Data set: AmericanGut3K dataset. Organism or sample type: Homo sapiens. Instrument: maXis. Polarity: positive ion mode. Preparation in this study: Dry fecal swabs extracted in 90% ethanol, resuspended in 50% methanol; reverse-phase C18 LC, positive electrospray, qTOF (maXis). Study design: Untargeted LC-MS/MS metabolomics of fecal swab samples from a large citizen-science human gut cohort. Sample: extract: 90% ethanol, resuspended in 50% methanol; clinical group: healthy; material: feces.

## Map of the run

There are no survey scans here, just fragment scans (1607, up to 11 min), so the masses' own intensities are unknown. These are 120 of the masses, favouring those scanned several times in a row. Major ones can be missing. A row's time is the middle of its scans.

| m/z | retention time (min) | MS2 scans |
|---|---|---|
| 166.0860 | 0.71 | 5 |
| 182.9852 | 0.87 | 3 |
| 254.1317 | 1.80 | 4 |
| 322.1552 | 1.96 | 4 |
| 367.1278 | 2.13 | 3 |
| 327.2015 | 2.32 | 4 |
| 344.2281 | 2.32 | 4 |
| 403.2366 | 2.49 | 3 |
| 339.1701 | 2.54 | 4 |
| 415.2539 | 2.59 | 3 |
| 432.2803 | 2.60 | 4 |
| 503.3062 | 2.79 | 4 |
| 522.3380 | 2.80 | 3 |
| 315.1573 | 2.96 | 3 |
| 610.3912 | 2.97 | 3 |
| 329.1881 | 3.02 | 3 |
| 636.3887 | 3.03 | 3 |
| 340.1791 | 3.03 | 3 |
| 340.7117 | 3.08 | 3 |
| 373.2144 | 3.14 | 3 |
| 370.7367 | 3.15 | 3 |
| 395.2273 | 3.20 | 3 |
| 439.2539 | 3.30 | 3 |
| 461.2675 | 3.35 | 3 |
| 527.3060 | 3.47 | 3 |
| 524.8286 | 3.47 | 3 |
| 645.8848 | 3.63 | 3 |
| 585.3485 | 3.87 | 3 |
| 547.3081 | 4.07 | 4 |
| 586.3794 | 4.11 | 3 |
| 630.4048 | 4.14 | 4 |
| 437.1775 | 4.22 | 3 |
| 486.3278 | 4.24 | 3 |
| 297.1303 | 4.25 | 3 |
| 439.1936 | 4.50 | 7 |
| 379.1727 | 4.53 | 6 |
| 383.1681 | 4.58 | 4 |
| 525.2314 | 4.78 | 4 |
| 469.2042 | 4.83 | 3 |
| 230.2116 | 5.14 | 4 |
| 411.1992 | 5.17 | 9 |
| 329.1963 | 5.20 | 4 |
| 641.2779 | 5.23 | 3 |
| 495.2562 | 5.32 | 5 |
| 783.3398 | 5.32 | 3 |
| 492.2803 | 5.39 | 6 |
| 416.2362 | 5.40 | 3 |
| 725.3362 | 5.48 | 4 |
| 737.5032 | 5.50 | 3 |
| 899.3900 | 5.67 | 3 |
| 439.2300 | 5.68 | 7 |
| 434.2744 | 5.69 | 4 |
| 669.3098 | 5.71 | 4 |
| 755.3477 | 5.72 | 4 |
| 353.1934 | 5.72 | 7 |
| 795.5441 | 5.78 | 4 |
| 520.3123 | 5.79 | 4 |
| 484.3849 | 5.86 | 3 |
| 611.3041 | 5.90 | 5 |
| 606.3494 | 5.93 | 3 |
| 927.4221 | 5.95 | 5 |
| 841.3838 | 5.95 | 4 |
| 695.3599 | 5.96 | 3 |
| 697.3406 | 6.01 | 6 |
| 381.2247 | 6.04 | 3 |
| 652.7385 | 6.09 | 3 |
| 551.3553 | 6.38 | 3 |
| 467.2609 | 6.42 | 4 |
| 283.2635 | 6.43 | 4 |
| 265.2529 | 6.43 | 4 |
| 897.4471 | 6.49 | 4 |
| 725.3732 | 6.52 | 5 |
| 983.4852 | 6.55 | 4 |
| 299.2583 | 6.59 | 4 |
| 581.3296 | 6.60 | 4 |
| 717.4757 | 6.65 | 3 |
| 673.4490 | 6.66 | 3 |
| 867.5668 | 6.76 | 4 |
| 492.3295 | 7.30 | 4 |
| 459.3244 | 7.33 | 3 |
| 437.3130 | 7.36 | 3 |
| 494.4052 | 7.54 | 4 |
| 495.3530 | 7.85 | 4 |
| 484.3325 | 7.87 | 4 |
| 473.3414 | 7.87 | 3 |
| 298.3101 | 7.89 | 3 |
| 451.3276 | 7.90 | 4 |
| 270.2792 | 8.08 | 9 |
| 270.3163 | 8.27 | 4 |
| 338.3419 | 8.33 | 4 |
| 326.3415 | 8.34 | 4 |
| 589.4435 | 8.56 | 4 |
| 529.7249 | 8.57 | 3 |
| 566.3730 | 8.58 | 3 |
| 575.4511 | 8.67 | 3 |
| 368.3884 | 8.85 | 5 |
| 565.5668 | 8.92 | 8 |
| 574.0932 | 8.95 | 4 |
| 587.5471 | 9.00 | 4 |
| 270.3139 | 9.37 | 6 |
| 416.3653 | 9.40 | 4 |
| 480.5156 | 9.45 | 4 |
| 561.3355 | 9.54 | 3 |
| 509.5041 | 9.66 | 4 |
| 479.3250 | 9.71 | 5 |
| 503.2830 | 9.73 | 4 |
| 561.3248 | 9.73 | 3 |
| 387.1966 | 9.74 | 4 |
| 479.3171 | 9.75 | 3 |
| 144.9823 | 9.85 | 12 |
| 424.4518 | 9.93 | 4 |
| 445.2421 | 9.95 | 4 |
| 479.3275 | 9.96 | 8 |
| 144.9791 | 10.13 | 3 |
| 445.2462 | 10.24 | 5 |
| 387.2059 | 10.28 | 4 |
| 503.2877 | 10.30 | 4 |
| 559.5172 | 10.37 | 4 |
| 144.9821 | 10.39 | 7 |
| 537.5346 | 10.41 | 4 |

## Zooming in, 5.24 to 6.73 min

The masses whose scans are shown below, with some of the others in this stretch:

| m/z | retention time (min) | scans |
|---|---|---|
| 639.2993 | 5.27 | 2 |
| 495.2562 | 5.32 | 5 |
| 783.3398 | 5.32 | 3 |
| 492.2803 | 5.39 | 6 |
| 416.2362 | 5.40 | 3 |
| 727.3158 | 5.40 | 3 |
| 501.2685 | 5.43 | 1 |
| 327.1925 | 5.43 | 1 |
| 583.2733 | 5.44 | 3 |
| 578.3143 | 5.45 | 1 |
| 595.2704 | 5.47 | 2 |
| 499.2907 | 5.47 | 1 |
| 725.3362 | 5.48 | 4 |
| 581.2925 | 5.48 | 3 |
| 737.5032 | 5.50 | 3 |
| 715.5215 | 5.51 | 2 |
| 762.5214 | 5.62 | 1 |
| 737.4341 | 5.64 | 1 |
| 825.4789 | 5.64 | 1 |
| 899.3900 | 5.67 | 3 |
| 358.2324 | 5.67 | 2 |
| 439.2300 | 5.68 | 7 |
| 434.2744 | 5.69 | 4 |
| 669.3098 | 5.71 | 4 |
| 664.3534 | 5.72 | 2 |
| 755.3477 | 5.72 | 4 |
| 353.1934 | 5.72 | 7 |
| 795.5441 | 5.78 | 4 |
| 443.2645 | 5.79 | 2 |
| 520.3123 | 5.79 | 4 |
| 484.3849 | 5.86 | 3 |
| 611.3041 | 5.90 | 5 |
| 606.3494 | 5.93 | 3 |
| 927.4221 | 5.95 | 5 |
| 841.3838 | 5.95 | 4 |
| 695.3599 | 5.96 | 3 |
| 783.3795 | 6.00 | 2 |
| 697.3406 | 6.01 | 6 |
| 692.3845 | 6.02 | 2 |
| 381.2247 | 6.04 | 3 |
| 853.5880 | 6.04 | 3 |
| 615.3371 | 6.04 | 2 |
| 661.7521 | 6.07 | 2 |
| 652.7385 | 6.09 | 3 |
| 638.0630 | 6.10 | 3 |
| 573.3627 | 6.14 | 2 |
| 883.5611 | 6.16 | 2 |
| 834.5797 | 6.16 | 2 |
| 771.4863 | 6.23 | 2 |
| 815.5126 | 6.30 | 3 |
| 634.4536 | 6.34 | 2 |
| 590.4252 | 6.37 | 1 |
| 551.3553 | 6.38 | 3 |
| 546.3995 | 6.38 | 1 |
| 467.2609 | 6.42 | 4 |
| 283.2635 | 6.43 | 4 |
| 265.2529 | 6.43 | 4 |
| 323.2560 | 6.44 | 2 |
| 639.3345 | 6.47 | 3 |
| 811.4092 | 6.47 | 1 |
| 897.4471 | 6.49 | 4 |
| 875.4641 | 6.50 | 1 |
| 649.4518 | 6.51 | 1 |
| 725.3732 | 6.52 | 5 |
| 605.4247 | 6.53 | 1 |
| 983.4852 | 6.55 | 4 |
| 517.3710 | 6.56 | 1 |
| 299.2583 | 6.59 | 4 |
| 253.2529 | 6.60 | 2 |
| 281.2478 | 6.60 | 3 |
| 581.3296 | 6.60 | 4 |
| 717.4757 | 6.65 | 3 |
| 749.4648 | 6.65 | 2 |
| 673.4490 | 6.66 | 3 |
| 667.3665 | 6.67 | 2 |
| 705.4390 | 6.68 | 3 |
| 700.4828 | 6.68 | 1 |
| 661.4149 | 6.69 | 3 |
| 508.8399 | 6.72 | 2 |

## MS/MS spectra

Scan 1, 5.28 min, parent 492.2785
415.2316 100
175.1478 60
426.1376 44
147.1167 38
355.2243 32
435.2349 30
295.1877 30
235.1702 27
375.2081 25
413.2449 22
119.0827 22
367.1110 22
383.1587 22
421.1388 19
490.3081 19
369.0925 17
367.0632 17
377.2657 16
Tentative composition C27H42NO5S+. Much of the strong signal is not assigned to this ion.

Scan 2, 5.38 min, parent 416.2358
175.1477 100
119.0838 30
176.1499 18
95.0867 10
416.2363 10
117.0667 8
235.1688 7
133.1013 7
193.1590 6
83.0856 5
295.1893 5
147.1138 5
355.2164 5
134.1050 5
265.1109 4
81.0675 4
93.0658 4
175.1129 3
Tentatively Cc1cc(C(C)(C)C)cc(C)c1CN1CCN(c2ccc(S(N)(=O)=O)cc2)CC1 (C23H33N3O2S, [M+H]+). Confidence 0.50.
Possible structures for C23H33N3O2S [M+H]+ (probability): 50% Cc1cc(C(C)(C)C)cc(C)c1CN1CCN(c2ccc(S(N)(=O)=O)cc2)CC1 | 50% not listed
Peak formulas, by exact mass: 83.0856 C6H11+ | 133.1013 C10H13+ | 175.1477 C13H19+ | 193.1590 C13H21O+ | 235.1688 C15H23O2+ loss of C8H11N3S | 416.2363 precursor

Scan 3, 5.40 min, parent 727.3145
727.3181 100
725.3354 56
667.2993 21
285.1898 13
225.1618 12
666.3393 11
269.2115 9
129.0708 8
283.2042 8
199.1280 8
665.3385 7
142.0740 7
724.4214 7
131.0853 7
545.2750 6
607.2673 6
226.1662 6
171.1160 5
Tentative composition C33H52NaO16+. Another ion of the same compound would help confirm this.

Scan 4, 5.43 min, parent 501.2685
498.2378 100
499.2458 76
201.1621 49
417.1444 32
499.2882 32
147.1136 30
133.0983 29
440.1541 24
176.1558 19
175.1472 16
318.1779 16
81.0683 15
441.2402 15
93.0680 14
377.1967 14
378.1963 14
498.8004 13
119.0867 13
Tentative composition C25H41O10+. This scan alone may not settle the call. Much of the strong signal is not assigned to this ion.

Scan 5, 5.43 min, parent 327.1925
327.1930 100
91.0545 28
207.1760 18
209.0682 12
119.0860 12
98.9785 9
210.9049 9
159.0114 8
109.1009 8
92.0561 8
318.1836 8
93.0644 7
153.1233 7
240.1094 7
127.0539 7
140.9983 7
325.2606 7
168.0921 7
Tentative composition C19H28NaO3+.

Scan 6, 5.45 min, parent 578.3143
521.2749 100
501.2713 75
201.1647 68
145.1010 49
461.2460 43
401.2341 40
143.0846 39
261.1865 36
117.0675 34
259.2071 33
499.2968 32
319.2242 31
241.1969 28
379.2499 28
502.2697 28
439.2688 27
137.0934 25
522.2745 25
Tentative composition C27H48NO12+. This scan alone may not settle the call.

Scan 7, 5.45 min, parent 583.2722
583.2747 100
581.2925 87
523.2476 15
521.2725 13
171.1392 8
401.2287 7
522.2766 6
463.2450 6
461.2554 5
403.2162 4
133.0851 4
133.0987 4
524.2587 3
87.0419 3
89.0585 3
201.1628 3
Tentative composition C27H44NaO12+. This scan alone may not settle the call.

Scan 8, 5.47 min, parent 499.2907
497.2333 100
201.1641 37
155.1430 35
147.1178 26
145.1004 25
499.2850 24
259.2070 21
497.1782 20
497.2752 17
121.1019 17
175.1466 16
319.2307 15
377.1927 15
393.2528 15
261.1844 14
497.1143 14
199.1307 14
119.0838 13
Low-mass fragments fit 155.1430 C10H19O+, 145.1004 C11H13+, 121.1019 C9H13+.

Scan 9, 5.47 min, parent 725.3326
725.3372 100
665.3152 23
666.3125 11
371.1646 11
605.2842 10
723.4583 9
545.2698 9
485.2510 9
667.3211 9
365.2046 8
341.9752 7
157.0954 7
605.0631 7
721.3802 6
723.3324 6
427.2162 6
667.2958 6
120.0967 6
Tentative composition C34H54NaO15+. This scan alone may not settle the call.

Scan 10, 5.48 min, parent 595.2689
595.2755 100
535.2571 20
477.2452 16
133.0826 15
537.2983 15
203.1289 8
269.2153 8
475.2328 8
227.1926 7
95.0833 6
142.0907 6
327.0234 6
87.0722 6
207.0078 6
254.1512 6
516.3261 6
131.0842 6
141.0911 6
Tentative composition C28H44NaO12+. This scan alone may not settle the call.

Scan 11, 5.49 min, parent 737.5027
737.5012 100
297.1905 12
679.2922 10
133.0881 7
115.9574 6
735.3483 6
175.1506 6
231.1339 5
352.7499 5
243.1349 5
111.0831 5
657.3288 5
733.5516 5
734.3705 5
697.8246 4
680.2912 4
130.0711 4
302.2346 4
Composition C36H74NaO13+; not identified further. Another ion of the same compound would help confirm this.

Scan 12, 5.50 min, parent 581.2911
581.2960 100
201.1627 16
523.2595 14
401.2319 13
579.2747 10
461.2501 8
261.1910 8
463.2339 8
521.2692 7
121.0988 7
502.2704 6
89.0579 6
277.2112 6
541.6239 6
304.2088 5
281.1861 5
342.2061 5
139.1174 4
Tentative composition C30H45O11+. This scan alone may not settle the call.

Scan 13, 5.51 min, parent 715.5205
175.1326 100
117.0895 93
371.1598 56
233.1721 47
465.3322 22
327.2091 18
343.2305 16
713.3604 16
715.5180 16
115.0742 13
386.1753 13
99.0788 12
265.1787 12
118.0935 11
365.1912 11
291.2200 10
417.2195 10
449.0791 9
Composition C36H75O13+; not identified further. This scan alone may not settle the call.

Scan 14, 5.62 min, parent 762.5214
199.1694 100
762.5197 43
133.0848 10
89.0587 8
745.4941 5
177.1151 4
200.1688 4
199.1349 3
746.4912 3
Likely CCCCCCCCCC(=O)OCCOCCOCCOCCOCCOCCOCCOCCOCCOCCOCCOCCOCCO (C36H72O15, [M+NH4]+). Confidence 0.71. Likely class: Fatty Acyls.
Possible structures for C36H72O15 [M+NH4]+ (probability): 71% CCCCCCCCCC(=O)OCCOCCOCCOCCOCCOCCOCCOCCOCCOCCOCCOCCOCCO | 29% not listed
Peak formulas, by exact mass: 89.0587 C4H9O2+ | 133.0848 C6H13O3+ | 199.1694 C12H23O2+ | 745.4941 C36H73O15+ loss of NH3 | 762.5197 precursor

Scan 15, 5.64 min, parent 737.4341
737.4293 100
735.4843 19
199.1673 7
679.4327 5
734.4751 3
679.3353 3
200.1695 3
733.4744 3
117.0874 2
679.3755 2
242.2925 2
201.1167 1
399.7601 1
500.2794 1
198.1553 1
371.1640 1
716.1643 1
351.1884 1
Tentative composition C34H66NaO15+. Another ion of the same compound would help confirm this.

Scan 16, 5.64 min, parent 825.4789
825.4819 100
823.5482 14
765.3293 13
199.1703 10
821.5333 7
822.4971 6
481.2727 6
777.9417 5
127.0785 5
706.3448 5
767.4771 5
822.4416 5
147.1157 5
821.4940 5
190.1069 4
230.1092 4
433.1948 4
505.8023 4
Low-mass fragments fit 147.1157 C11H15+.

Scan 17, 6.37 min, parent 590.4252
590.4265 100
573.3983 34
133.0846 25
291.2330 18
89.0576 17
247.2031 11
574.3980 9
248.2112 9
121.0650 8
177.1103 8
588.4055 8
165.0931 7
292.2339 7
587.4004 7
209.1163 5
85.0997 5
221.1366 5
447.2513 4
Composition C31H60NO9+; not identified further. This scan alone may not settle the call.

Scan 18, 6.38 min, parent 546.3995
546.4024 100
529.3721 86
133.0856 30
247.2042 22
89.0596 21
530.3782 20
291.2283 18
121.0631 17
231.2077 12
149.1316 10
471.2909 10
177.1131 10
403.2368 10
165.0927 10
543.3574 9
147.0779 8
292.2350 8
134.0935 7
C29H56NO8+; most likely C29H52O8 as [M+NH4]+. No structure assigned. Confidence 0.86.
Possible structures for C29H52O8 [M+NH4]+ (probability): 21% CCCCCCC(C)(C)c1ccc(OCCOCCOCCOCCOCCOCCOCCO)cc1 | 12% CCCCCCCCCc1ccc(OCCOCCOCCOCCOCCOCCOCCO)cc1 | 67% not listed
Peak formulas, by exact mass: 149.1316 C11H17+ | 247.2042 C17H27O+ | 529.3721 C29H53O8+ loss of NH3 | 546.4024 precursor

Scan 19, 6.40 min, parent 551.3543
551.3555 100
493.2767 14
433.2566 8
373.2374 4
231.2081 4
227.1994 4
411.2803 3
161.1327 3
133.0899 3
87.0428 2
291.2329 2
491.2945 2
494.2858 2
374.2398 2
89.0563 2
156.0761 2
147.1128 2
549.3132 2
Appears at about the same time as scan 18, and together they fit one molecule, C29H52O8, as [M+NH4]+ there and [M+Na]+ here. The ion is then C29H52NaO8+.
Peak formulas, by exact mass: 87.0428 C4H7O2+ | 161.1327 C12H17+ | 227.1994 C14H27O2+ | 291.2329 C19H31O2+ | 433.2566 C23H38NaO6+ loss of C6H14O2 | 491.2945 C26H44NaO7+ loss of C3H8O | 493.2767 C25H42NaO8+ loss of C4H10 | 494.2858 C25H43NaO8+• | 551.3555 precursor

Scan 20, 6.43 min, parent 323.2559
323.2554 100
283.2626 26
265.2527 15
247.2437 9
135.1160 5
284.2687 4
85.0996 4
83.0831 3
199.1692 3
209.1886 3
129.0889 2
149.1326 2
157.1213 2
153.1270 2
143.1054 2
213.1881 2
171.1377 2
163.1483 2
Tentative composition C18H36NaO3+. Confidence 0.85.
Peak formulas, by exact mass: 135.1160 C10H15+ | 143.1054 C8H15O2+ loss of C10H21NaO | 149.1326 C11H17+ | 153.1270 C10H17O+ | 157.1213 C9H17O2+ loss of C9H19NaO | 163.1483 C12H19+ | 171.1377 C10H19O2+ loss of C8H17NaO | 199.1692 C12H23O2+ loss of C6H13NaO | 209.1886 C14H25O+ | 265.2527 C18H33O+ | 283.2626 C18H35O2+ loss of HNaO | 323.2554 precursor

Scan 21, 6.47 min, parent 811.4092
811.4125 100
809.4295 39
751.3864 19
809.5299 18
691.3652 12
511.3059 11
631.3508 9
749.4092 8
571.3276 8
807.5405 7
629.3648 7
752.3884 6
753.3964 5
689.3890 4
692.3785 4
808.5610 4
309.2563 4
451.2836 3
Tentative composition C41H63O16+. This scan alone may not settle the call. Confidence 0.78.
Possible structures for C41H62O16 [M+H]+ (probability): 8% CCOCC1C2(C)CCC3C(C)(C(OC(C)=O)C(OC(C)=O)C4(C)C3(O)CC(C)C3OC34C(=O)OC)C2C(OC(C)=O)C(OC(C)=O)C1(COC)C(C)OC(C)=O | 7% CCOCC1(C(C)OC(C)=O)C(OC(C)=O)C(OC(C)=O)C2C(C)(CCC3C2(C)C(OC(C)=O)C(OC(C)=O)C2(C)C3(O)CC(C)C3OC32C(=O)OC)C1COC | 85% not listed
Peak formulas, by exact mass: 309.2563 C23H33+ | 451.2836 C29H39O4+ | 511.3059 C31H43O6+ | 629.3648 C36H53O9+ loss of C5H10O7 | 631.3508 C28H55O15+ loss of C13H8O | 689.3890 C38H57O11+ loss of C3H6O5 | 691.3652 C37H55O12+ loss of C4H8O4 | 692.3785 C37H56O12+• | 749.4092 C40H61O13+ loss of CH2O3 | 751.3864 C39H59O14+ loss of C2H4O2 | 811.4125 precursor

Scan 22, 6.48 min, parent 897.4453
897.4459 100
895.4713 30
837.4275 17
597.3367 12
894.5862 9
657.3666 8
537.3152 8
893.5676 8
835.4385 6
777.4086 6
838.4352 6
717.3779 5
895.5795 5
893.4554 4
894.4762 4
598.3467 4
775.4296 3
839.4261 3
Tentative composition C43H70NaO18+. Another ion of the same compound would help confirm this. Confidence 0.66.
Peak formulas, by exact mass: 537.3152 C31H46NaO6+ | 597.3367 C33H50NaO8+ | 598.3467 C33H51NaO8+• | 717.3779 C37H58NaO12+ loss of C6H12O6 | 777.4086 C41H61O14+ | 835.4385 C42H68NaO15+ loss of CH2O3 | 897.4459 precursor

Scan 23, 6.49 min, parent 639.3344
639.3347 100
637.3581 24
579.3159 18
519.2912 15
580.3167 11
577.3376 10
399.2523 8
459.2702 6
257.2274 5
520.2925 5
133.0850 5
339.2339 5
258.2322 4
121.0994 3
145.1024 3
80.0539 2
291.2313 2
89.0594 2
Tentative composition C31H52NaO12+. This scan alone may not settle the call. Confidence 0.79.
Peak formulas, by exact mass: 89.0594 C4H9O2+ | 133.0850 C6H13O3+ | 257.2274 C19H29+ | 291.2313 C19H31O2+ | 399.2523 C23H36NaO4+ | 459.2702 C25H40NaO6+ loss of C6H12O6 | 639.3347 precursor

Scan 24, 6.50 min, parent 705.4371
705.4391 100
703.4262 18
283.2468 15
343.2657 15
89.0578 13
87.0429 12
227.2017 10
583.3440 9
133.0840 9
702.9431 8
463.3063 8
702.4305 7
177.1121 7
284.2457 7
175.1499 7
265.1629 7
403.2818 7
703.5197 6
Low-mass fragments fit 87.0429 C4H7O2+.

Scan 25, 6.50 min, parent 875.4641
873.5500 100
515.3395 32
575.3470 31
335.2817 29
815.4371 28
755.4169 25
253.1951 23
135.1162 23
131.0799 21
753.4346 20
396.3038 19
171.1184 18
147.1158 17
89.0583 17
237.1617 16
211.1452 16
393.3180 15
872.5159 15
Tentative composition C43H71O18+. Another ion of the same compound would help confirm this.

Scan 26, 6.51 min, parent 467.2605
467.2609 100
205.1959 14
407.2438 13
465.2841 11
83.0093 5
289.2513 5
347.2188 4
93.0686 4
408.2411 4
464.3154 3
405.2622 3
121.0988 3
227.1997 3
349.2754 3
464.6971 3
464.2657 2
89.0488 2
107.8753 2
Tentative composition C23H40NaO8+. Confidence 0.71.
Peak formulas, by exact mass: 83.0093 C2H4NaO2+ | 205.1959 C15H25+ | 227.1997 C14H27O2+ | 405.2622 C22H38NaO5+ loss of CH2O3 | 407.2438 C23H35O6+ | 467.2609 precursor

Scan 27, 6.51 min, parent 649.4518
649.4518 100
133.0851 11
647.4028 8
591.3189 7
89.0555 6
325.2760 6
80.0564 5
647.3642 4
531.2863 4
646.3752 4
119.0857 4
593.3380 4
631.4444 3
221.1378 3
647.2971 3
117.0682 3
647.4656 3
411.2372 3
Tentative composition C32H66NaO11+. This scan alone may not settle the call.

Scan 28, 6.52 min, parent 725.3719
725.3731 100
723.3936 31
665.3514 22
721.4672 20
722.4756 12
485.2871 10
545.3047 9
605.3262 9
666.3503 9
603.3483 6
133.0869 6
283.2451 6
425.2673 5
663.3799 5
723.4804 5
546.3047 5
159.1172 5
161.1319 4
Tentative composition C35H58NaO14+. This scan alone may not settle the call.

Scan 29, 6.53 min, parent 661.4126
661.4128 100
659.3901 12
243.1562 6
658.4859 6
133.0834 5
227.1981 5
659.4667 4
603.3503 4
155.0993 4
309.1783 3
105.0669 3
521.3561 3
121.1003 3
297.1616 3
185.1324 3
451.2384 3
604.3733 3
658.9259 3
Tentative composition C34H61O12+. This scan alone may not settle the call.

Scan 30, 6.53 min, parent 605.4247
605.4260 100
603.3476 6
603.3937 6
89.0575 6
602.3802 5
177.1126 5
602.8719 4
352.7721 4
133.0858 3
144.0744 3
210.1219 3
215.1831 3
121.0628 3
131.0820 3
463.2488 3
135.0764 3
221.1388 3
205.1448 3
Tentative composition C30H62NaO10+.

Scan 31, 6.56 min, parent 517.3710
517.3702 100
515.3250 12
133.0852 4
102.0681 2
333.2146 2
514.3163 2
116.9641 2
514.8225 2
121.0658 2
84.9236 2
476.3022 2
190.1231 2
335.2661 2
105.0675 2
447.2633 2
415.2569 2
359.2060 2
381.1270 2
Tentative composition C28H53O8+. This scan alone may not settle the call.

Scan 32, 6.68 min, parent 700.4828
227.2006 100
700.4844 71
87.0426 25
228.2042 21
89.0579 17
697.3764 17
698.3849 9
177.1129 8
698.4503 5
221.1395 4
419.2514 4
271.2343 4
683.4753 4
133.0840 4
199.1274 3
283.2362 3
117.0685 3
[M+NH4]+ of C34H66O13; a weak lead is CCCCCCCCCCCC(=O)OCCOCCOCCOCCOCCOCCOCCOCCOCCOCCOC(C)=O or something close to it. This scan alone may not settle the call. Confidence 0.68.
Peak formulas, by exact mass: 227.2006 C14H27O2+ | 700.4844 precursor

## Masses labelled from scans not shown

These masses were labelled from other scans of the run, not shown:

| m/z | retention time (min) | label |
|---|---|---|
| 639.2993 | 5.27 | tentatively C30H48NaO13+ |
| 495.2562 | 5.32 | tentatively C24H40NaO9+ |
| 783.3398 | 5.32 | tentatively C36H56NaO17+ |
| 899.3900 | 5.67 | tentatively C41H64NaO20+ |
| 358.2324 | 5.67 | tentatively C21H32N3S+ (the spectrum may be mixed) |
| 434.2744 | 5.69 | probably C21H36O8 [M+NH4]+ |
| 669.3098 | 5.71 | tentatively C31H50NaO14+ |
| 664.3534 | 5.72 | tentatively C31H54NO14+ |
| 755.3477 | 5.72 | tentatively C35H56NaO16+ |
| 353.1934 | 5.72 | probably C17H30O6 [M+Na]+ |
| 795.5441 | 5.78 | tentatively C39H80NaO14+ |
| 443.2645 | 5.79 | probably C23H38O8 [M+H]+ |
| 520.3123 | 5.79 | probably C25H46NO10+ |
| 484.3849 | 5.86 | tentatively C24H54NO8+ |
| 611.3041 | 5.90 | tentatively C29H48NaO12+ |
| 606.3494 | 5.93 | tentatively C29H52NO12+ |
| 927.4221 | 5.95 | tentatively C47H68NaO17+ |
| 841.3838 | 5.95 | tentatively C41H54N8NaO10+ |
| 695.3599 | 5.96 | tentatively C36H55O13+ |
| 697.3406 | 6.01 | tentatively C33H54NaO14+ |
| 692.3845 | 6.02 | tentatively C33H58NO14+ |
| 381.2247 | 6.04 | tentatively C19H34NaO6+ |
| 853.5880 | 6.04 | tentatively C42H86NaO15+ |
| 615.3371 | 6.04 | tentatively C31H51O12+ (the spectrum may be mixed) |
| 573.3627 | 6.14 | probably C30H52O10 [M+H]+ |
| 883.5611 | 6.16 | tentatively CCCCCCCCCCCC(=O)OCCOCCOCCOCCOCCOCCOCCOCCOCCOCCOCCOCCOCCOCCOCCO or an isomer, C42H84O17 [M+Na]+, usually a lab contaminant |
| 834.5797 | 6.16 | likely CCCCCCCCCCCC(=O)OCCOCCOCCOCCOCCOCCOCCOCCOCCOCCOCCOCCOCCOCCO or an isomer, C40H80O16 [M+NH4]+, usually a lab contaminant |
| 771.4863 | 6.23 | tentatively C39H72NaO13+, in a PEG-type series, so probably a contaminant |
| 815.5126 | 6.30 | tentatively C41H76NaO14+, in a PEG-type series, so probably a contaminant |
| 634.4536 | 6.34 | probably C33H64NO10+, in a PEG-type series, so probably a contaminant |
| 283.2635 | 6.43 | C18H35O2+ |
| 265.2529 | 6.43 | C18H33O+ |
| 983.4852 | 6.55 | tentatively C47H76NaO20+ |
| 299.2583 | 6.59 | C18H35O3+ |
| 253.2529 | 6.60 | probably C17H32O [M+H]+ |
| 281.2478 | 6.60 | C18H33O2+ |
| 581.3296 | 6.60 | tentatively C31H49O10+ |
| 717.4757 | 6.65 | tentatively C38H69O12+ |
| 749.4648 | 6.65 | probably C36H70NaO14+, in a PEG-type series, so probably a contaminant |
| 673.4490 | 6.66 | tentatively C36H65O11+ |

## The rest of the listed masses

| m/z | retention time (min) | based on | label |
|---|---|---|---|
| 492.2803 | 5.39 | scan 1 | tentatively C27H42NO5S+ (the spectrum may be mixed) |
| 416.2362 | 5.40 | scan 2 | tentatively Cc1cc(C(C)(C)C)cc(C)c1CN1CCN(c2ccc(S(N)(=O)=O)cc2)CC1, C23H33N3O2S [M+H]+ |
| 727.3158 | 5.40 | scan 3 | tentatively C33H52NaO16+ |
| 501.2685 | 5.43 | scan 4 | tentatively C25H41O10+ (the spectrum may be mixed) |
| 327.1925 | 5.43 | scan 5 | tentatively C19H28NaO3+ |
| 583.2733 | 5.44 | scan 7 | tentatively C27H44NaO12+ |
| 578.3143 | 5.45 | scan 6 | tentatively C27H48NO12+ |
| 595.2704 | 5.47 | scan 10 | tentatively C28H44NaO12+ |
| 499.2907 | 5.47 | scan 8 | unassigned |
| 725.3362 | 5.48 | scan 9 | tentatively C34H54NaO15+ |
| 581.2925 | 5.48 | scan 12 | tentatively C30H45O11+ |
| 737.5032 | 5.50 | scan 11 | probably C36H74NaO13+ |
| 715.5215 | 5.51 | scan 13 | probably C36H75O13+ |
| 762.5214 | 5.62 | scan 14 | likely CCCCCCCCCC(=O)OCCOCCOCCOCCOCCOCCOCCOCCOCCOCCOCCOCCOCCO, C36H72O15 [M+NH4]+, usually a lab contaminant |
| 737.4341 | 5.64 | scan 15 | tentatively C34H66NaO15+ |
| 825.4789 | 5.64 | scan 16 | unassigned |
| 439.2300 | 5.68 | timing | probably [M+Na]+ of the molecule that gives 434.2744 (C21H36O8) |
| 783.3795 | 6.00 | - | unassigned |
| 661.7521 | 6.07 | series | likely a PEG-type polymer or detergent, in a series 44.026 Da apart in neutral mass |
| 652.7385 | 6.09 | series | likely a PEG-type polymer or detergent, in a series 44.026 Da apart in neutral mass |
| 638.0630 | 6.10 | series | likely a PEG-type polymer or detergent, in a series 44.026 Da apart in neutral mass |
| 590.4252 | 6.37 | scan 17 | probably C31H60NO9+, in a PEG-type series, so probably a contaminant |
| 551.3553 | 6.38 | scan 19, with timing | probably [M+Na]+ of the molecule that gives 546.3995 (C29H52O8), in a PEG-type series, so probably a contaminant |
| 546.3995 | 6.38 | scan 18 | probably C29H52O8 [M+NH4]+, in a PEG-type series, so probably a contaminant |
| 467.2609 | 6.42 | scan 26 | tentatively C23H40NaO8+ |
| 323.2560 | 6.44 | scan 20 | tentatively C18H36NaO3+ |
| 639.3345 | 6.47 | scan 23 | tentatively C31H52NaO12+ |
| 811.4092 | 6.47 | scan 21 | tentatively C41H63O16+ |
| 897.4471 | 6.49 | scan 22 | tentatively C43H70NaO18+ |
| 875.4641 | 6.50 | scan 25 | tentatively C43H71O18+ |
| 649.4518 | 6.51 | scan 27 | tentatively C32H66NaO11+ |
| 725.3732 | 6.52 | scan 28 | tentatively C35H58NaO14+ |
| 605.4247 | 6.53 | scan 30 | tentatively C30H62NaO10+ |
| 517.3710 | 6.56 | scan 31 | tentatively C28H53O8+ |
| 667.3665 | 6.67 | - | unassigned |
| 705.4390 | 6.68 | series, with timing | probably [M+Na]+ of the molecule that gives 700.4828 (C34H66O13), usually a lab contaminant |
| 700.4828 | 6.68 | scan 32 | tentatively CCCCCCCCCCCC(=O)OCCOCCOCCOCCOCCOCCOCCOCCOCCOCCOC(C)=O or an isomer, C34H66O13 [M+NH4]+, usually a lab contaminant |
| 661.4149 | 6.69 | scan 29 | tentatively C34H61O12+, in a PEG-type series, so probably a contaminant |
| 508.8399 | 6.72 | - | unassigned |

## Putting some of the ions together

- At 5.69 min, 2 masses probably come from one molecule, C21H36O8: 434.2744 [M+NH4]+ and 439.2300 [M+Na]+.
- At 6.38 min, 2 masses probably come from one molecule, C29H52O8, in a PEG-type series, so probably a contaminant: 546.3995 [M+NH4]+ and 551.3553 [M+Na]+.
- At 6.68 min, 2 masses probably come from one molecule, tentatively CCCCCCCCCCCC(=O)OCCOCCOCCOCCOCCOCCOCCOCCOCCOCCOC(C)=O or an isomer (C34H66O13), usually a lab contaminant: 700.4828 [M+NH4]+ and 705.4390 [M+Na]+.